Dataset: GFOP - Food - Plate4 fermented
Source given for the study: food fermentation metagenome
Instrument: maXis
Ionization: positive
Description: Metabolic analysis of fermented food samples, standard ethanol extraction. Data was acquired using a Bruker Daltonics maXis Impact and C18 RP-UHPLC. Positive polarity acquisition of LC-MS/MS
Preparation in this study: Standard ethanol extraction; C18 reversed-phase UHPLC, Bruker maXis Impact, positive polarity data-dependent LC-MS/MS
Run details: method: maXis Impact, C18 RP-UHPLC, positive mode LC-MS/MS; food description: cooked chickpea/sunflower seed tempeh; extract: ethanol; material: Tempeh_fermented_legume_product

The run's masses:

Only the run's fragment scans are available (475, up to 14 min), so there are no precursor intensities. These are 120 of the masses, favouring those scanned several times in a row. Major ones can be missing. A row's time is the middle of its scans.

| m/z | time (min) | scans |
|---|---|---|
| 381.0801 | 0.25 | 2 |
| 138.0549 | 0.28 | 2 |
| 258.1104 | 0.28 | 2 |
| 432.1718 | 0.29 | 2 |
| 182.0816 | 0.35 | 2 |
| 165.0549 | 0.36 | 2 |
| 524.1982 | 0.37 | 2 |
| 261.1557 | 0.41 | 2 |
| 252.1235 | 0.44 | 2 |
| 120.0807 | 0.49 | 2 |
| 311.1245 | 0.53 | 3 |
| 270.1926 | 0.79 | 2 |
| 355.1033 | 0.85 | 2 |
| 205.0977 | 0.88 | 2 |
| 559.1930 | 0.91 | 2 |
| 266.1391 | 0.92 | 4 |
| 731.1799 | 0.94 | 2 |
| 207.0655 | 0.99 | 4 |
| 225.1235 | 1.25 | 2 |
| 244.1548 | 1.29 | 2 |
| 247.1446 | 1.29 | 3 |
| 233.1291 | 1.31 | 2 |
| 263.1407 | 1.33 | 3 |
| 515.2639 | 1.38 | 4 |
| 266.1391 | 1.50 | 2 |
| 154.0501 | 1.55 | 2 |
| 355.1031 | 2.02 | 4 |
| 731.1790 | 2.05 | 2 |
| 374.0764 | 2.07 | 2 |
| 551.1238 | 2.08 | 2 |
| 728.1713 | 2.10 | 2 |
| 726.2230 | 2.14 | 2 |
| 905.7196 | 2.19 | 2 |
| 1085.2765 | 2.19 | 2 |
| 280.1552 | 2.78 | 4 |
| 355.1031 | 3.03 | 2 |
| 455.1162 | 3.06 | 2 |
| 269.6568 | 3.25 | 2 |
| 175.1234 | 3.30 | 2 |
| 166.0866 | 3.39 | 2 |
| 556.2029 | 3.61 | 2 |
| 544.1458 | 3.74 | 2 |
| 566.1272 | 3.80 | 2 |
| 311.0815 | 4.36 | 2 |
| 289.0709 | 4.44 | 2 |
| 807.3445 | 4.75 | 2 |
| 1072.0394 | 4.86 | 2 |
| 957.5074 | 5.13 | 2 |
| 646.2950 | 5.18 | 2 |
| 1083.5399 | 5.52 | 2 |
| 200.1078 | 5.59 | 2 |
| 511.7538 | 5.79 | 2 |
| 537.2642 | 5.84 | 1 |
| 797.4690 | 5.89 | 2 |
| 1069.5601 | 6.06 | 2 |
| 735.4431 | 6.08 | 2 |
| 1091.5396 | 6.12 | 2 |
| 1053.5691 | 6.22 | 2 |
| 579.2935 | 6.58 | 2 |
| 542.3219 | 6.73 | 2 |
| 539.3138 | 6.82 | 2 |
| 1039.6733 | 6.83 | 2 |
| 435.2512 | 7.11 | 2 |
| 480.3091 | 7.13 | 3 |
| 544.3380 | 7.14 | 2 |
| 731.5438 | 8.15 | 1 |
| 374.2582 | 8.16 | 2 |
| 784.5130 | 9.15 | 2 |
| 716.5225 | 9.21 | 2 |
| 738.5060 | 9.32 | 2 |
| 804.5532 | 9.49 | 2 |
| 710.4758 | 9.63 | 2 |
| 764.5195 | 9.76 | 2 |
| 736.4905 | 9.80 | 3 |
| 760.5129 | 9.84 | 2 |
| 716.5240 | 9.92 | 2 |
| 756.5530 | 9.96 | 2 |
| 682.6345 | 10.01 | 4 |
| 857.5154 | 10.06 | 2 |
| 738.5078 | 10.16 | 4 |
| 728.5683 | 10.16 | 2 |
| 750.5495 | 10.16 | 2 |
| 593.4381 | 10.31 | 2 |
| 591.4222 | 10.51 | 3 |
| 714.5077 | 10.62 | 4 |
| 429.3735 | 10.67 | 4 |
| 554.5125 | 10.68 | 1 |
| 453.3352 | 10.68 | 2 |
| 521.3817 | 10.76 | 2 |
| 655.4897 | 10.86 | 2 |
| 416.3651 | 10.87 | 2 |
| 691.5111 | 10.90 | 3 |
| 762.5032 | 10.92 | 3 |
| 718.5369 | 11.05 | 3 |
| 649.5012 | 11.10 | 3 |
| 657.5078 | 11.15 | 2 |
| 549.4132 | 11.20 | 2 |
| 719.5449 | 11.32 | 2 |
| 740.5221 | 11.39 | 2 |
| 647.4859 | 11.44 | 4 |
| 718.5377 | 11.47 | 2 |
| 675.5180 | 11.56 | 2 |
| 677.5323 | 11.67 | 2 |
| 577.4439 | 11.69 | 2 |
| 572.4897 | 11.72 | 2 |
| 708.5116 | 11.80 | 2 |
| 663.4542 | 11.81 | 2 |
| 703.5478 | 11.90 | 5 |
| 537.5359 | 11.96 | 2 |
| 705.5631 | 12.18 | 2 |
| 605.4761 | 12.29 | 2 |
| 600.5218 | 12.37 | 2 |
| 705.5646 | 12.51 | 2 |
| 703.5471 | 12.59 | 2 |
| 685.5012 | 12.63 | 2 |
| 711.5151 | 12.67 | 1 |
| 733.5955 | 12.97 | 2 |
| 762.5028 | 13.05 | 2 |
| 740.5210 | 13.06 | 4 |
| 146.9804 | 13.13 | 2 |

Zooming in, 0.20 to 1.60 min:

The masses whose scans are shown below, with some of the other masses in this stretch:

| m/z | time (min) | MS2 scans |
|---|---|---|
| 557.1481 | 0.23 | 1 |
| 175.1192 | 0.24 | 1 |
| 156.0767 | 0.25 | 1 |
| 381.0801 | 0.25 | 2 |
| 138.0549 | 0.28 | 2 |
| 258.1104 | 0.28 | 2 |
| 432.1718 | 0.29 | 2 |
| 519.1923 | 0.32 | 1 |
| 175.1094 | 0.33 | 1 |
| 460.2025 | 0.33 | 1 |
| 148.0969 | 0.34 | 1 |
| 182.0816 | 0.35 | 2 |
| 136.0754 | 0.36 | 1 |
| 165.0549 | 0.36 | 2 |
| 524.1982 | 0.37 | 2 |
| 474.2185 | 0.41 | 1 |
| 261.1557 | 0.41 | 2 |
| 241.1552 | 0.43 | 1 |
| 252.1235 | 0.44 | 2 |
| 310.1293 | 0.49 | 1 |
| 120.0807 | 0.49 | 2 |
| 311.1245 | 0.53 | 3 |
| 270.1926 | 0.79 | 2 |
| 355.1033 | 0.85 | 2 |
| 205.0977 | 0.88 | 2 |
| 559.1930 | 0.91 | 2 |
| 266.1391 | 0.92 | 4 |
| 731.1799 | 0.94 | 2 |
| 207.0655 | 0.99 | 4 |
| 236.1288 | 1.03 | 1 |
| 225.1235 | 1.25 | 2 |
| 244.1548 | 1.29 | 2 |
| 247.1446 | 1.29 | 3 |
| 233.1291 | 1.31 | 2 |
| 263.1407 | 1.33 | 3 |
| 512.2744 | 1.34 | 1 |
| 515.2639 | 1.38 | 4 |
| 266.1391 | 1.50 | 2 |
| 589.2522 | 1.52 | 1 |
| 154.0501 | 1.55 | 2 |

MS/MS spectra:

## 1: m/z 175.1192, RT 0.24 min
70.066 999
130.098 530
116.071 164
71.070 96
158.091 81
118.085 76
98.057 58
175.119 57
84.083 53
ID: Likely Arginine, NC(N)=NCCCC(N)C(=O)O (C6H14N4O2, [M+H]+). Confidence 0.85.
Structure candidates for C6H14N4O2 [M+H]+, most likely first:
- Arginine, NC(N)=NCCCC(N)C(=O)O: 85%
- other: 15%
Peak formulas, by exact mass:
- 70.066 C4H8N+
- 116.071 C5H10NO2+ (piece *CCCC(N)C(=O)O)
- 130.098 C5H12N3O+ (CH3NO lost)
- 175.119 C6H15N4O2+ (precursor)

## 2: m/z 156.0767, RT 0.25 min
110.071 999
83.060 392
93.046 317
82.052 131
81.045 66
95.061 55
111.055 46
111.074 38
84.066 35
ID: Neutral formula C6H9N3O2 ([M+H]+); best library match histidine, SMILES NC(Cc1cnc[nH]1)C(=O)O.
Peak formulas, by exact mass:
- 81.045 C4H5N2+ (piece *Cc1cnc[nH]1)
- 83.060 C4H7N2+ (piece *Cc1cnc[nH]1)
- 93.046 C5H5N2+ (CH5NO2 lost)
- 95.061 C5H7N2+ (CH3NO2 lost)
- 110.071 C5H8N3+ histidine immonium
- 111.055 C5H7N2O+ (CH3NO lost)

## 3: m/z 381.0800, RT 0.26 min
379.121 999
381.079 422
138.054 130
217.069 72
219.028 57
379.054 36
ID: Best ion formula, uncertain: C15H18NaO10+. This scan alone may not settle the call. Some main peaks are unassigned, so the spectrum may be mixed.

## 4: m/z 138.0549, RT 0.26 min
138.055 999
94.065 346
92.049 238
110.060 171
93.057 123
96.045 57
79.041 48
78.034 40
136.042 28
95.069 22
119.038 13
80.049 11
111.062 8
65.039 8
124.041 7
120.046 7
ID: Ion formula C7H8NO2+; adduct and structure open. Confidence 1.00.
Peak formulas, by exact mass:
- 78.034 C5H4N+ (C2H4O2 lost)
- 79.041 C5H5N+•
- 92.049 C6H6N+ (CH2O2 lost)
- 93.057 C6H7N+•
- 94.065 C6H8N+ (CO2 lost)
- 96.045 C5H6NO+ (C2H2O lost)
- 110.060 C6H8NO+ (CO lost)
- 138.055 C7H8NO2+ (precursor)

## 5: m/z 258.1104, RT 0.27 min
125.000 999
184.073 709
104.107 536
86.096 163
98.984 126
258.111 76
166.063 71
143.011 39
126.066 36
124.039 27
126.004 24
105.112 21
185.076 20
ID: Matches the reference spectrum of Glycero-3-phosphocholine. Formula C8H20NO6P, ion [M+H]+, structure C[N+](C)(C)CCOP(=O)([O-])OCC(O)CO.
Peak formulas, by exact mass:
- 86.096 C5H12N+
- 98.984 H4O4P+
- 104.107 C5H14NO+ choline
- 125.000 C2H6O4P+
- 166.063 C5H13NO3P+ (piece *P(=O)([O-])OCC[N+](C)(C)C)
- 184.073 C5H15NO4P+ phosphocholine head group
- 258.111 C8H21NO6P+ (precursor)

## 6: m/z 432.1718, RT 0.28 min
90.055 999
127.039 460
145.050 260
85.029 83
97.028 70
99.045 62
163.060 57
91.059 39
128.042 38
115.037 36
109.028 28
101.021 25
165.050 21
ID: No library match. Formula: undetermined. Small ions: 99.045 C5H7O2+, 97.028 C5H5O2+, 90.055 C3H8NO2+, 85.029 C4H5O2+.

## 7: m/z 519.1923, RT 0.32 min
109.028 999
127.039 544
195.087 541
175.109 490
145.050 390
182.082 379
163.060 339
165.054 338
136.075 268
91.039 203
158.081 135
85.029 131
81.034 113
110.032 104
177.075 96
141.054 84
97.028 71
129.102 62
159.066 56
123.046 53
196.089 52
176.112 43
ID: Ion formula C19H35O16+; adduct and structure open. Confidence 0.99.
Peak formulas, by exact mass:
- 81.034 C5H5O+
- 85.029 C4H5O2+
- 91.039 C3H7O3+
- 97.028 C5H5O2+
- 109.028 C6H5O2+
- 127.039 C6H7O3+
- 141.054 C7H9O3+
- 145.050 C6H9O4+
- 159.066 C7H11O4+
- 163.060 C6H11O5+
- 165.054 C9H9O3+
- 177.075 C7H13O5+
- 195.087 C7H15O6+

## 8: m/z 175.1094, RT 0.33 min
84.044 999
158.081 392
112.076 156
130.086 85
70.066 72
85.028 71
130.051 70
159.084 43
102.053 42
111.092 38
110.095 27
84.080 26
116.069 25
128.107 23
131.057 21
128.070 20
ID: Ion C7H15N2O3+, likely [M+H]+ of C7H14N2O3; structure open. Confidence 0.86.
Structure candidates for C7H14N2O3 [M+H]+, most likely first:
- Theanine, CCNC(=O)CCC(N)C(=O)O: 15%
- other: 85%
Peak formulas, by exact mass:
- 70.066 C4H8N+
- 84.044 C4H6NO+ (C3H9NO2 lost)
- 85.028 C4H5O2+ (C3H10N2O lost)
- 112.076 C6H10NO+ (CH5NO2 lost)
- 130.051 C5H8NO3+ (C2H7N lost)
- 130.086 C6H12NO2+ (CH3NO lost)
- 158.081 C7H12NO3+ (NH3 lost)

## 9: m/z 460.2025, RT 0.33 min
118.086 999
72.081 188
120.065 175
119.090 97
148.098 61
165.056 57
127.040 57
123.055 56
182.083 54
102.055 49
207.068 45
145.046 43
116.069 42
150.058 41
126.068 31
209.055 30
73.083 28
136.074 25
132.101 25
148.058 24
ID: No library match. Formula: undetermined. Small ions: 120.065 C4H10NO3+, 118.086 C5H12NO2+, 72.081 C4H10N+.

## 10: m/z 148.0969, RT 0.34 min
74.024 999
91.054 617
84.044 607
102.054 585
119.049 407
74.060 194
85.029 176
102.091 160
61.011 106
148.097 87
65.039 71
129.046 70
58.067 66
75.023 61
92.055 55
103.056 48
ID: Ion formula C6H14NO3+; adduct and structure open. Confidence 0.97.
Peak formulas, by exact mass:
- 65.039 C5H5+
- 74.024 C2H4NO2+ (C4H10O lost)
- 74.060 C3H8NO+ (C3H6O2 lost)
- 84.044 C4H6NO+
- 85.029 C4H5O2+
- 102.054 C4H8NO2+ (C2H6O lost)
- 102.091 C5H12NO+ (CH2O2 lost)
- 148.097 C6H14NO3+ (precursor)

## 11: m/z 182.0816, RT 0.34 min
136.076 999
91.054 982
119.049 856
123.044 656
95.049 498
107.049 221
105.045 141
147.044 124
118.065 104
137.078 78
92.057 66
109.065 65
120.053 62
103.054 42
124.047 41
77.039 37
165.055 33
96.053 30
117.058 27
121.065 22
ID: Tyrosine, C9H11NO3, [M+H]+, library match (level 2). SMILES NC(Cc1ccc(O)cc1)C(=O)O.
Peak formulas, by exact mass:
- 77.039 C6H5+ phenyl
- 91.054 C7H7+ benzyl/tropylium
- 95.049 C6H7O+ (piece *c1ccc(O)cc1)
- 103.054 C8H7+ (CH5NO3 lost)
- 107.049 C7H7O+ hydroxybenzyl
- 109.065 C7H9O+ (piece *Cc1ccc(O)cc1)
- 118.065 C8H8N+ (CH2O2 + H2O lost)
- 119.049 C8H7O+ (CH5NO2 lost)
- 121.065 C8H9O+ (CH3NO2 lost)
- 123.044 C7H7O2+ (C2H5NO lost)
- 136.076 C8H10NO+ tyrosine immonium
- 147.044 C9H7O2+ (H2O + NH3 lost)
- 165.055 C9H9O3+ (NH3 lost)

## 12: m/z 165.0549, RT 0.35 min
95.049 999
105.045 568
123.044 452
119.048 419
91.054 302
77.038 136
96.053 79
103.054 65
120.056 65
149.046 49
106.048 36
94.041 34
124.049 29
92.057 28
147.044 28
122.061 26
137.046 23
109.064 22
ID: Appears at about the same time as scan 11, and the two masses fit one molecule, C9H11NO3, as [M+H]+ there and [M+H-NH3]+ here. So this ion is probably C9H9O3+.
Peak formulas, by exact mass:
- 77.038 C6H5+ (C3H4O3 lost)
- 91.054 C7H7+ (C2H2O3 lost)
- 95.049 C6H7O+ (C3H2O2 lost)
- 103.054 C8H7+ (CH2O3 lost)
- 119.048 C8H7O+ (CH2O2 lost)
- 123.044 C7H7O2+ (C2H2O lost)

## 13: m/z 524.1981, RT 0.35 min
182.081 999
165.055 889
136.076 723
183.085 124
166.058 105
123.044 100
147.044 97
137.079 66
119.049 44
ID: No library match. Formula: undetermined. Small ions: 136.076 C8H10NO+, 123.044 C7H7O2+.

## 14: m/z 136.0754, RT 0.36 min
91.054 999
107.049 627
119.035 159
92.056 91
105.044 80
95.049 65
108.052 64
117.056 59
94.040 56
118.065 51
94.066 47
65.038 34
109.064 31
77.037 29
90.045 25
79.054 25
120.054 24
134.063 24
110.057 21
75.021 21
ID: Ion formula C8H10NO+; adduct and structure open. May be an in-source fragment. Confidence 1.00.
Peak formulas, by exact mass:
- 91.054 C7H7+ (CH3NO lost)
- 94.066 C6H8N+ (C2H2O lost)
- 95.049 C6H7O+ (C2H3N lost)
- 107.049 C7H7O+ (CH3N lost)
- 118.065 C8H8N+ (H2O lost)

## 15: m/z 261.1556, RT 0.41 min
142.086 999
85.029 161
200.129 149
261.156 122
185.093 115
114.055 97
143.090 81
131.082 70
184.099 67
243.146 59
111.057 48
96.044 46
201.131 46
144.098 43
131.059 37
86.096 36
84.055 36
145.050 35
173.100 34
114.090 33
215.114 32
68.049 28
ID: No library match. Ranked ion formulas (unconfirmed): C10H21N4O4+ 0.77. Top candidate: [M+H]+ of C10H20N4O4. Under C10H21N4O4+: fragment formulas: 243.146 C10H19N4O3+, 185.093 C8H13N2O3+, 142.086 C7H12NO2+, 131.082 C5H11N2O2+, 114.055 C5H8NO2+, 96.044 C5H6NO+, 85.029 C4H5O2+.

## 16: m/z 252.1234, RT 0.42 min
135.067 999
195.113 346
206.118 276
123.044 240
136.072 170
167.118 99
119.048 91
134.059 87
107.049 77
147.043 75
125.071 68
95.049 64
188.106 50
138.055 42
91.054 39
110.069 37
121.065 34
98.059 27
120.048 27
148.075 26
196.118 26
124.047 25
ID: Best ion formula, uncertain: C13H18NO4+. This spectrum alone may not be enough to confirm it. Confidence 0.70.
Peak formulas, by exact mass:
- 95.049 C6H7O+
- 107.049 C7H7O+
- 119.048 C8H7O+
- 123.044 C7H7O2+
- 135.067 C8H9NO+•
- 138.055 C7H8NO2+
- 206.118 C12H16NO2+ (CH2O2 lost)

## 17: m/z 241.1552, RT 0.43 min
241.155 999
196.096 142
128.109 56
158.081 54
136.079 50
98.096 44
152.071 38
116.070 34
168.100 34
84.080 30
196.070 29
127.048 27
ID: Best ion formula, uncertain: C12H21N2O3+. Confidence 0.78.
Peak formulas, by exact mass:
- 98.096 C6H12N+
- 116.070 C5H10NO2+
- 152.071 C8H10NO2+ (C4H11NO lost)
- 158.081 C7H12NO3+ (C5H9N lost)
- 196.096 C10H14NO3+ (C2H7N lost)
- 241.155 C12H21N2O3+ (precursor)

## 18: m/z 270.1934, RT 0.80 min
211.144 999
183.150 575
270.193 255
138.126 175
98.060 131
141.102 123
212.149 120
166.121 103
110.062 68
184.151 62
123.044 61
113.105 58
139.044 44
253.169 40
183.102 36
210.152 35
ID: Tentatively cyclo(L-Leu-Arg), CC(C)CC1NC(=O)C(CCCNC(=N)N)NC1=O or a related isomer (C12H23N5O2, [M+H]+). Confidence 0.63. Likely class: Carboxylic acids and derivatives.
Peak formulas, by exact mass:
- 98.060 C5H8NO+
- 123.044 C7H7O2+
- 141.102 C7H13N2O+
- 166.121 C8H14N4+•
- 183.150 C10H19N2O+ (C2H5N3O lost)
- 211.144 C11H19N2O2+ (CH5N3 lost)
- 270.193 C12H24N5O2+ (precursor)

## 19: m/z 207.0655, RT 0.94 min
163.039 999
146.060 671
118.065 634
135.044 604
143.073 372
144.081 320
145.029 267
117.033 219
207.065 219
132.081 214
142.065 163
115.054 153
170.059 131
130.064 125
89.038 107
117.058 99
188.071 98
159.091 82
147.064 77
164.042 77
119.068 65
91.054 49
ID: [M+H-H2O]+ of C11H12O5; best candidate, uncertain: 2-hydroxyethyl (E)-3-(3,4-dihydroxyphenyl)prop-2-enoate, O=C(C=Cc1ccc(O)c(O)c1)OCCO. Some main peaks are unassigned, so the spectrum may be mixed.

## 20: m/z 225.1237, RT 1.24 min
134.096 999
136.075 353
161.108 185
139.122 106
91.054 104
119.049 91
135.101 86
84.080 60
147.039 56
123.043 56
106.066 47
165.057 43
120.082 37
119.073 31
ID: Best ion formula, uncertain: C11H17N2O3+. Confidence 0.63.
Peak formulas, by exact mass:
- 91.054 C7H7+
- 119.049 C8H7O+
- 134.096 C9H12N+ (C2H5NO3 lost)
- 136.075 C8H10NO+ (C3H7NO2 lost)
- 161.108 C10H13N2+ (CH2O2 + H2O lost)

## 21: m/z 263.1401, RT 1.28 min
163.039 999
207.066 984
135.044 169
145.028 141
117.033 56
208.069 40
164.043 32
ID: Reads as calcium adduct ion (CaC10H25NO4+). Confidence 0.52.

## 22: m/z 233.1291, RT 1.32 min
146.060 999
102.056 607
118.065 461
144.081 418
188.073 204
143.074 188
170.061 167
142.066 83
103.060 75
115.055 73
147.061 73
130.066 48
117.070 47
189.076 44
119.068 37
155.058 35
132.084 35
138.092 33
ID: [M+H]+ of C13H16N2O2; best candidate, uncertain: 2-(dimethylamino)-3-(1H-indol-3-yl)propanoic acid, CN(C)C(Cc1c[nH]c2ccccc12)C(=O)O. Confidence 0.64. Likely class: Indoles and derivatives.
Structure candidates for C13H16N2O2 [M+H]+, most likely first:
- 2-(dimethylamino)-3-(1H-indol-3-yl)propanoic acid, CN(C)C(Cc1c[nH]c2ccccc12)C(=O)O: 64%
- other: 36%
Peak formulas, by exact mass:
- 102.056 C4H8NO2+
- 115.055 C9H7+
- 117.070 C9H9+
- 118.065 C8H8N+
- 142.066 C10H8N+ (C3H9NO2 lost)
- 143.074 C10H9N+•
- 144.081 C10H10N+ (C3H7NO2 lost)
- 146.060 C9H8NO+ (C4H9NO lost)
- 170.061 C11H8NO+

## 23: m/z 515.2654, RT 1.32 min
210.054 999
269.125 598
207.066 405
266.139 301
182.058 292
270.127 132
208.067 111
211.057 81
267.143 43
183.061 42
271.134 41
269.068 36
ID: Best ion formula, uncertain: C28H36N4NaO4+. Confidence 0.53.
Peak formulas, by exact mass:
- 182.058 C10H9NNaO+
- 207.066 C12H7N4+
- 210.054 C11H6N4O+•
- 266.139 C14H20NO4+
- 271.134 C17H19O3+

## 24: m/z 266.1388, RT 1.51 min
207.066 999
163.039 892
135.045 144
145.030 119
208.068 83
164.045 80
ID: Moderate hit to Caffeoylcholine, C[N+](C)(C)CCOC(=O)C=Cc1ccc(O)c(O)c1; C14H20NO4 as [M]+. The formula is firmer than the structure.
Peak formulas, by exact mass:
- 135.045 C8H7O2+
- 163.039 C9H7O3+
- 207.066 C11H11O4+ (C3H9N lost)

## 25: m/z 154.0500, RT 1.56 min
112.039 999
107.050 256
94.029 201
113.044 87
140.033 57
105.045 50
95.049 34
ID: Ion formula C7H8NO3+; adduct and structure open. Confidence 0.99.
Peak formulas, by exact mass:
- 94.029 C5H4NO+ (C2H4O2 lost)
- 112.039 C5H6NO2+ (C2H2O lost)
- 140.033 C6H6NO3+ (CH2 lost)

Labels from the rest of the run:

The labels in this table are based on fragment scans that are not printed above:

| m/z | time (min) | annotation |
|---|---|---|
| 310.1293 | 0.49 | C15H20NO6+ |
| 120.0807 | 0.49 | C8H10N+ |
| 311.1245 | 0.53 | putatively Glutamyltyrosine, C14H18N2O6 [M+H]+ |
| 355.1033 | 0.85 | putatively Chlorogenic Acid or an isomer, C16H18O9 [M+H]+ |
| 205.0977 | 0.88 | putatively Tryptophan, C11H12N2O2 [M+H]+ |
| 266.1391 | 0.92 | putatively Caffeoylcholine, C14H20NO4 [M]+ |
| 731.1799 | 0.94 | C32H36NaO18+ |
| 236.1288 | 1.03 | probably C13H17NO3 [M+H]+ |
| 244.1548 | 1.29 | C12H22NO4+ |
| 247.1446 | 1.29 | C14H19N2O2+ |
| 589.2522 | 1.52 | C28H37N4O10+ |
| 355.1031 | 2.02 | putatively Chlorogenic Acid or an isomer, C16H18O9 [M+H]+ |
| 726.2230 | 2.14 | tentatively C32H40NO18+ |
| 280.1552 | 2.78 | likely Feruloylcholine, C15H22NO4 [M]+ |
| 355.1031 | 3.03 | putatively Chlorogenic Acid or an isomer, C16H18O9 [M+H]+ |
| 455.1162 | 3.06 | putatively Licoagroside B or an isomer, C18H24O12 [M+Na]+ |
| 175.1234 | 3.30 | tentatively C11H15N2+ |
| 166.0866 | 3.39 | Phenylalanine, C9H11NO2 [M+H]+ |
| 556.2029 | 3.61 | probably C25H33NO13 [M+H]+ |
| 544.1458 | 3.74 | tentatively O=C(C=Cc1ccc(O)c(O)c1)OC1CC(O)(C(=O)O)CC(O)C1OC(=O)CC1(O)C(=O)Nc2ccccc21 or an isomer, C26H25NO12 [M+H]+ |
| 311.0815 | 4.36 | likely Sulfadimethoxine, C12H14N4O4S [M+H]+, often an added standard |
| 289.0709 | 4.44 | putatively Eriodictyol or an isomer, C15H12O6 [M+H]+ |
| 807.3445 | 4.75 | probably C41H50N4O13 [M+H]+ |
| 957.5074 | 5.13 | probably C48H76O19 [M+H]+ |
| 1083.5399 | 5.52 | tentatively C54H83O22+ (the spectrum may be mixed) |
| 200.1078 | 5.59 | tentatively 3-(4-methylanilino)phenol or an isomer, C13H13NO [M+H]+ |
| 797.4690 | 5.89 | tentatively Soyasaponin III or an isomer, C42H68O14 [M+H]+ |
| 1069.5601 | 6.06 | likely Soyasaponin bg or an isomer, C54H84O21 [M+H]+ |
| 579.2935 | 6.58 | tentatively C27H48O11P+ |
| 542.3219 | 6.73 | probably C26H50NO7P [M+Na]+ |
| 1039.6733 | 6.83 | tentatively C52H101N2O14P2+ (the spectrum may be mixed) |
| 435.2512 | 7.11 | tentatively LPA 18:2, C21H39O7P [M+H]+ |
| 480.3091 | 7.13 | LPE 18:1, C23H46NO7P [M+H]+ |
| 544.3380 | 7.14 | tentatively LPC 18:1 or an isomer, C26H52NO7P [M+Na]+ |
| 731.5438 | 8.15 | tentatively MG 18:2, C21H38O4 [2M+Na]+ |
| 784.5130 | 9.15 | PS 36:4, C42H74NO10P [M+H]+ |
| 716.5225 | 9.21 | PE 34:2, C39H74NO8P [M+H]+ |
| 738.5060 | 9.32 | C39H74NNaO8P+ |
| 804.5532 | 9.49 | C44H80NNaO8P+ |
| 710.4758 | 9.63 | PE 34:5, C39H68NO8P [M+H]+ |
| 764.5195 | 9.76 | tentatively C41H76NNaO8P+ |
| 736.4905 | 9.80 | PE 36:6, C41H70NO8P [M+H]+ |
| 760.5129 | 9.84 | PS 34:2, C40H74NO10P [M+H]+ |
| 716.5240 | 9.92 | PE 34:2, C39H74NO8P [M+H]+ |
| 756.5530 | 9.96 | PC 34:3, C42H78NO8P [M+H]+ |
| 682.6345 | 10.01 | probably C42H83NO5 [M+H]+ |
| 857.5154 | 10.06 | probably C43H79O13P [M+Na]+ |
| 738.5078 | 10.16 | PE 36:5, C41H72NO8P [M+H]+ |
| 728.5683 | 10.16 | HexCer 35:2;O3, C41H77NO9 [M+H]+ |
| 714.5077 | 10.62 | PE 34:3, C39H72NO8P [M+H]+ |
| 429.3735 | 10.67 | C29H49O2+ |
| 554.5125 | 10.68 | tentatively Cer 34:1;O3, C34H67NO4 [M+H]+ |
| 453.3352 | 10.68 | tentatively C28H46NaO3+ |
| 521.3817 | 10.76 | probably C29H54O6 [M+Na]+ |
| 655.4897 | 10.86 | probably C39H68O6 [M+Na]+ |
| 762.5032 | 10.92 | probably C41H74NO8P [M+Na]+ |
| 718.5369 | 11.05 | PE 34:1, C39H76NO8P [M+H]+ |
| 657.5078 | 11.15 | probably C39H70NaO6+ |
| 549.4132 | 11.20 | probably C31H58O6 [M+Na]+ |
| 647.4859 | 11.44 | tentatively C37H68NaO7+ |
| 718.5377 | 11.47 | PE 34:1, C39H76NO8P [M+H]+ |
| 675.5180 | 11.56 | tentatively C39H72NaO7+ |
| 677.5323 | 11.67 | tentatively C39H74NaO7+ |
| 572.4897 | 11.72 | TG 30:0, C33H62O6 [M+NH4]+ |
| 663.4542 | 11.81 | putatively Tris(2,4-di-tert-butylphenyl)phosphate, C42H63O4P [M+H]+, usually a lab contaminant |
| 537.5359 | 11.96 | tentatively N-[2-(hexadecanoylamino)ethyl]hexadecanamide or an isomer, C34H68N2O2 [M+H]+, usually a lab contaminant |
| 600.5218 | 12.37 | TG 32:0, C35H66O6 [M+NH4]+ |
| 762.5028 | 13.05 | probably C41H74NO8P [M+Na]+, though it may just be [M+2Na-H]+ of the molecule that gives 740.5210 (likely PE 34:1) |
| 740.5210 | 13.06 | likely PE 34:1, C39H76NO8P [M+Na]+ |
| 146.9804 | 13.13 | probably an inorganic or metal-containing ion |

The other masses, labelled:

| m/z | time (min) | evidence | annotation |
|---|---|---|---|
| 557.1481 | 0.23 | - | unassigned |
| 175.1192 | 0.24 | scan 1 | likely Arginine, C6H14N4O2 [M+H]+ |
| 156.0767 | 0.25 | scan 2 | putatively histidine, C6H9N3O2 [M+H]+ |
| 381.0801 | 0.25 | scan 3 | tentatively C15H18NaO10+ (the spectrum may be mixed) |
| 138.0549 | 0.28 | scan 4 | C7H8NO2+ |
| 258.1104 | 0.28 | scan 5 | putatively Glycero-3-phosphocholine, C8H20NO6P [M+H]+ |
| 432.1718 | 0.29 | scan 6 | unassigned |
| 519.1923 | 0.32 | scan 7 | C19H35O16+ |
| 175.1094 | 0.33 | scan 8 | probably C7H14N2O3 [M+H]+ |
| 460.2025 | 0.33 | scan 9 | unassigned |
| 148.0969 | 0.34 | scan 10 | C6H14NO3+ |
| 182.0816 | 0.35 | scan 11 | putatively Tyrosine, C9H11NO3 [M+H]+ |
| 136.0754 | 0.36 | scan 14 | C8H10NO+ |
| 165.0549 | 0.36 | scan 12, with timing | probably [M+H-NH3]+ of the molecule that gives 182.0816 (putatively Tyrosine) |
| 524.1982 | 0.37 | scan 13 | unassigned |
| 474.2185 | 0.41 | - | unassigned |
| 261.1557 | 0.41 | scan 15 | unassigned |
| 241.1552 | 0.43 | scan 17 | tentatively C12H21N2O3+ |
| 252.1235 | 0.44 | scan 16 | tentatively C13H18NO4+ |
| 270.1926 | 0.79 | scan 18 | tentatively cyclo(L-Leu-Arg) or an isomer, C12H23N5O2 [M+H]+ |
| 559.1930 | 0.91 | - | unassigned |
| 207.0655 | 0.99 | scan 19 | tentatively 2-hydroxyethyl (E)-3-(3,4-dihydroxyphenyl)prop-2-enoate, C11H12O5 [M+H-H2O]+ (the spectrum may be mixed) |
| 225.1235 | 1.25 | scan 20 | tentatively C11H17N2O3+ |
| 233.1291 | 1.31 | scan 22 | tentatively 2-(dimethylamino)-3-(1H-indol-3-yl)propanoic acid, C13H16N2O2 [M+H]+ |
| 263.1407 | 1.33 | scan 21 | probably a calcium adduct ion |
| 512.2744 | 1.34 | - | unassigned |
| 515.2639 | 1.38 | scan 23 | tentatively C28H36N4NaO4+ |
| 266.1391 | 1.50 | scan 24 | tentatively Caffeoylcholine or an isomer, C14H20NO4 [M]+ |
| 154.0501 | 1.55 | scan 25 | C7H8NO3+ |
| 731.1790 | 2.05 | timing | probably [2M+Na]+ of the molecule that gives 355.1031 (putatively Chlorogenic Acid or an isomer) |
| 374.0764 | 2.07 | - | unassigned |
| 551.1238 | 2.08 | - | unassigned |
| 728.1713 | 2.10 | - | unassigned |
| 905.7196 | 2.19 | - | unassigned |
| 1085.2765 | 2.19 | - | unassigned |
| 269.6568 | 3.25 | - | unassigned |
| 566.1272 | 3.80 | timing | probably [M+Na]+ of the molecule that gives 544.1458 (C26H25NO12) |
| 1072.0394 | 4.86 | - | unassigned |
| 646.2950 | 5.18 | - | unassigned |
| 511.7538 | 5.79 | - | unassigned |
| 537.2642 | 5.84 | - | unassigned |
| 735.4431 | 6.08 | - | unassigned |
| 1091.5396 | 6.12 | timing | probably [M+Na]+ of the molecule that gives 1069.5601 (likely Soyasaponin bg or an isomer) |
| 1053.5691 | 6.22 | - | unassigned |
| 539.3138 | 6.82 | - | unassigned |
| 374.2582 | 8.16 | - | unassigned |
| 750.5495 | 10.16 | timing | probably [M+Na]+ of the molecule that gives 728.5683 (HexCer 35:2;O3) |
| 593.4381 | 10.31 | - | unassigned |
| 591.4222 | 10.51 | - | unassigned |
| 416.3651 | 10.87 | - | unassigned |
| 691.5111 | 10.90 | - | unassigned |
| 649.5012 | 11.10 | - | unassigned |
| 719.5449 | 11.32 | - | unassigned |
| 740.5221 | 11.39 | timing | probably [M+Na]+ of the molecule that gives 718.5377 (PE 34:1) |
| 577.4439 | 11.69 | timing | probably [M+Na]+ of the molecule that gives 572.4897 (TG 30:0) |
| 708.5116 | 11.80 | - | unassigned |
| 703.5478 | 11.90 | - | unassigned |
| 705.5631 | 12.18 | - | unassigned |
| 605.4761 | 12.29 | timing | probably [M+Na]+ of the molecule that gives 600.5218 (TG 32:0) |
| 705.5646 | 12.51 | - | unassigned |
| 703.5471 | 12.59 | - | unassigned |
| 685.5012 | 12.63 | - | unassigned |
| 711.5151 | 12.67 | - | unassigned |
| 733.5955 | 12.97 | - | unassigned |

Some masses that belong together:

- At 0.35 min, 2 masses probably come from one molecule, putatively Tyrosine (C9H11NO3): 182.0816 [M+H]+ and 165.0549 [M+H-NH3]+.
- At 2.02 min, 2 masses probably come from one molecule, putatively Chlorogenic Acid or an isomer (C16H18O9): 355.1031 [M+H]+ and 731.1790 [2M+Na]+.
- At 3.74 min, 2 masses probably come from one molecule, tentatively O=C(C=Cc1ccc(O)c(O)c1)OC1CC(O)(C(=O)O)CC(O)C1OC(=O)CC1(O)C(=O)Nc2ccccc21 or an isomer (C26H25NO12): 544.1458 [M+H]+ and 566.1272 [M+Na]+.
- At 6.06 min, 2 masses probably come from one molecule, likely Soyasaponin bg or an isomer (C54H84O21): 1069.5601 [M+H]+ and 1091.5396 [M+Na]+.
- At 10.16 min, 2 masses probably come from one molecule, HexCer 35:2;O3 (C41H77NO9): 728.5683 [M+H]+ and 750.5495 [M+Na]+.
- At 11.47 min, 2 masses probably come from one molecule, PE 34:1 (C39H76NO8P): 718.5377 [M+H]+ and 740.5221 [M+Na]+.
- At 11.72 min, 2 masses probably come from one molecule, TG 30:0 (C33H62O6): 572.4897 [M+NH4]+ and 577.4439 [M+Na]+.
- At 12.37 min, 2 masses probably come from one molecule, TG 32:0 (C35H66O6): 600.5218 [M+NH4]+ and 605.4761 [M+Na]+.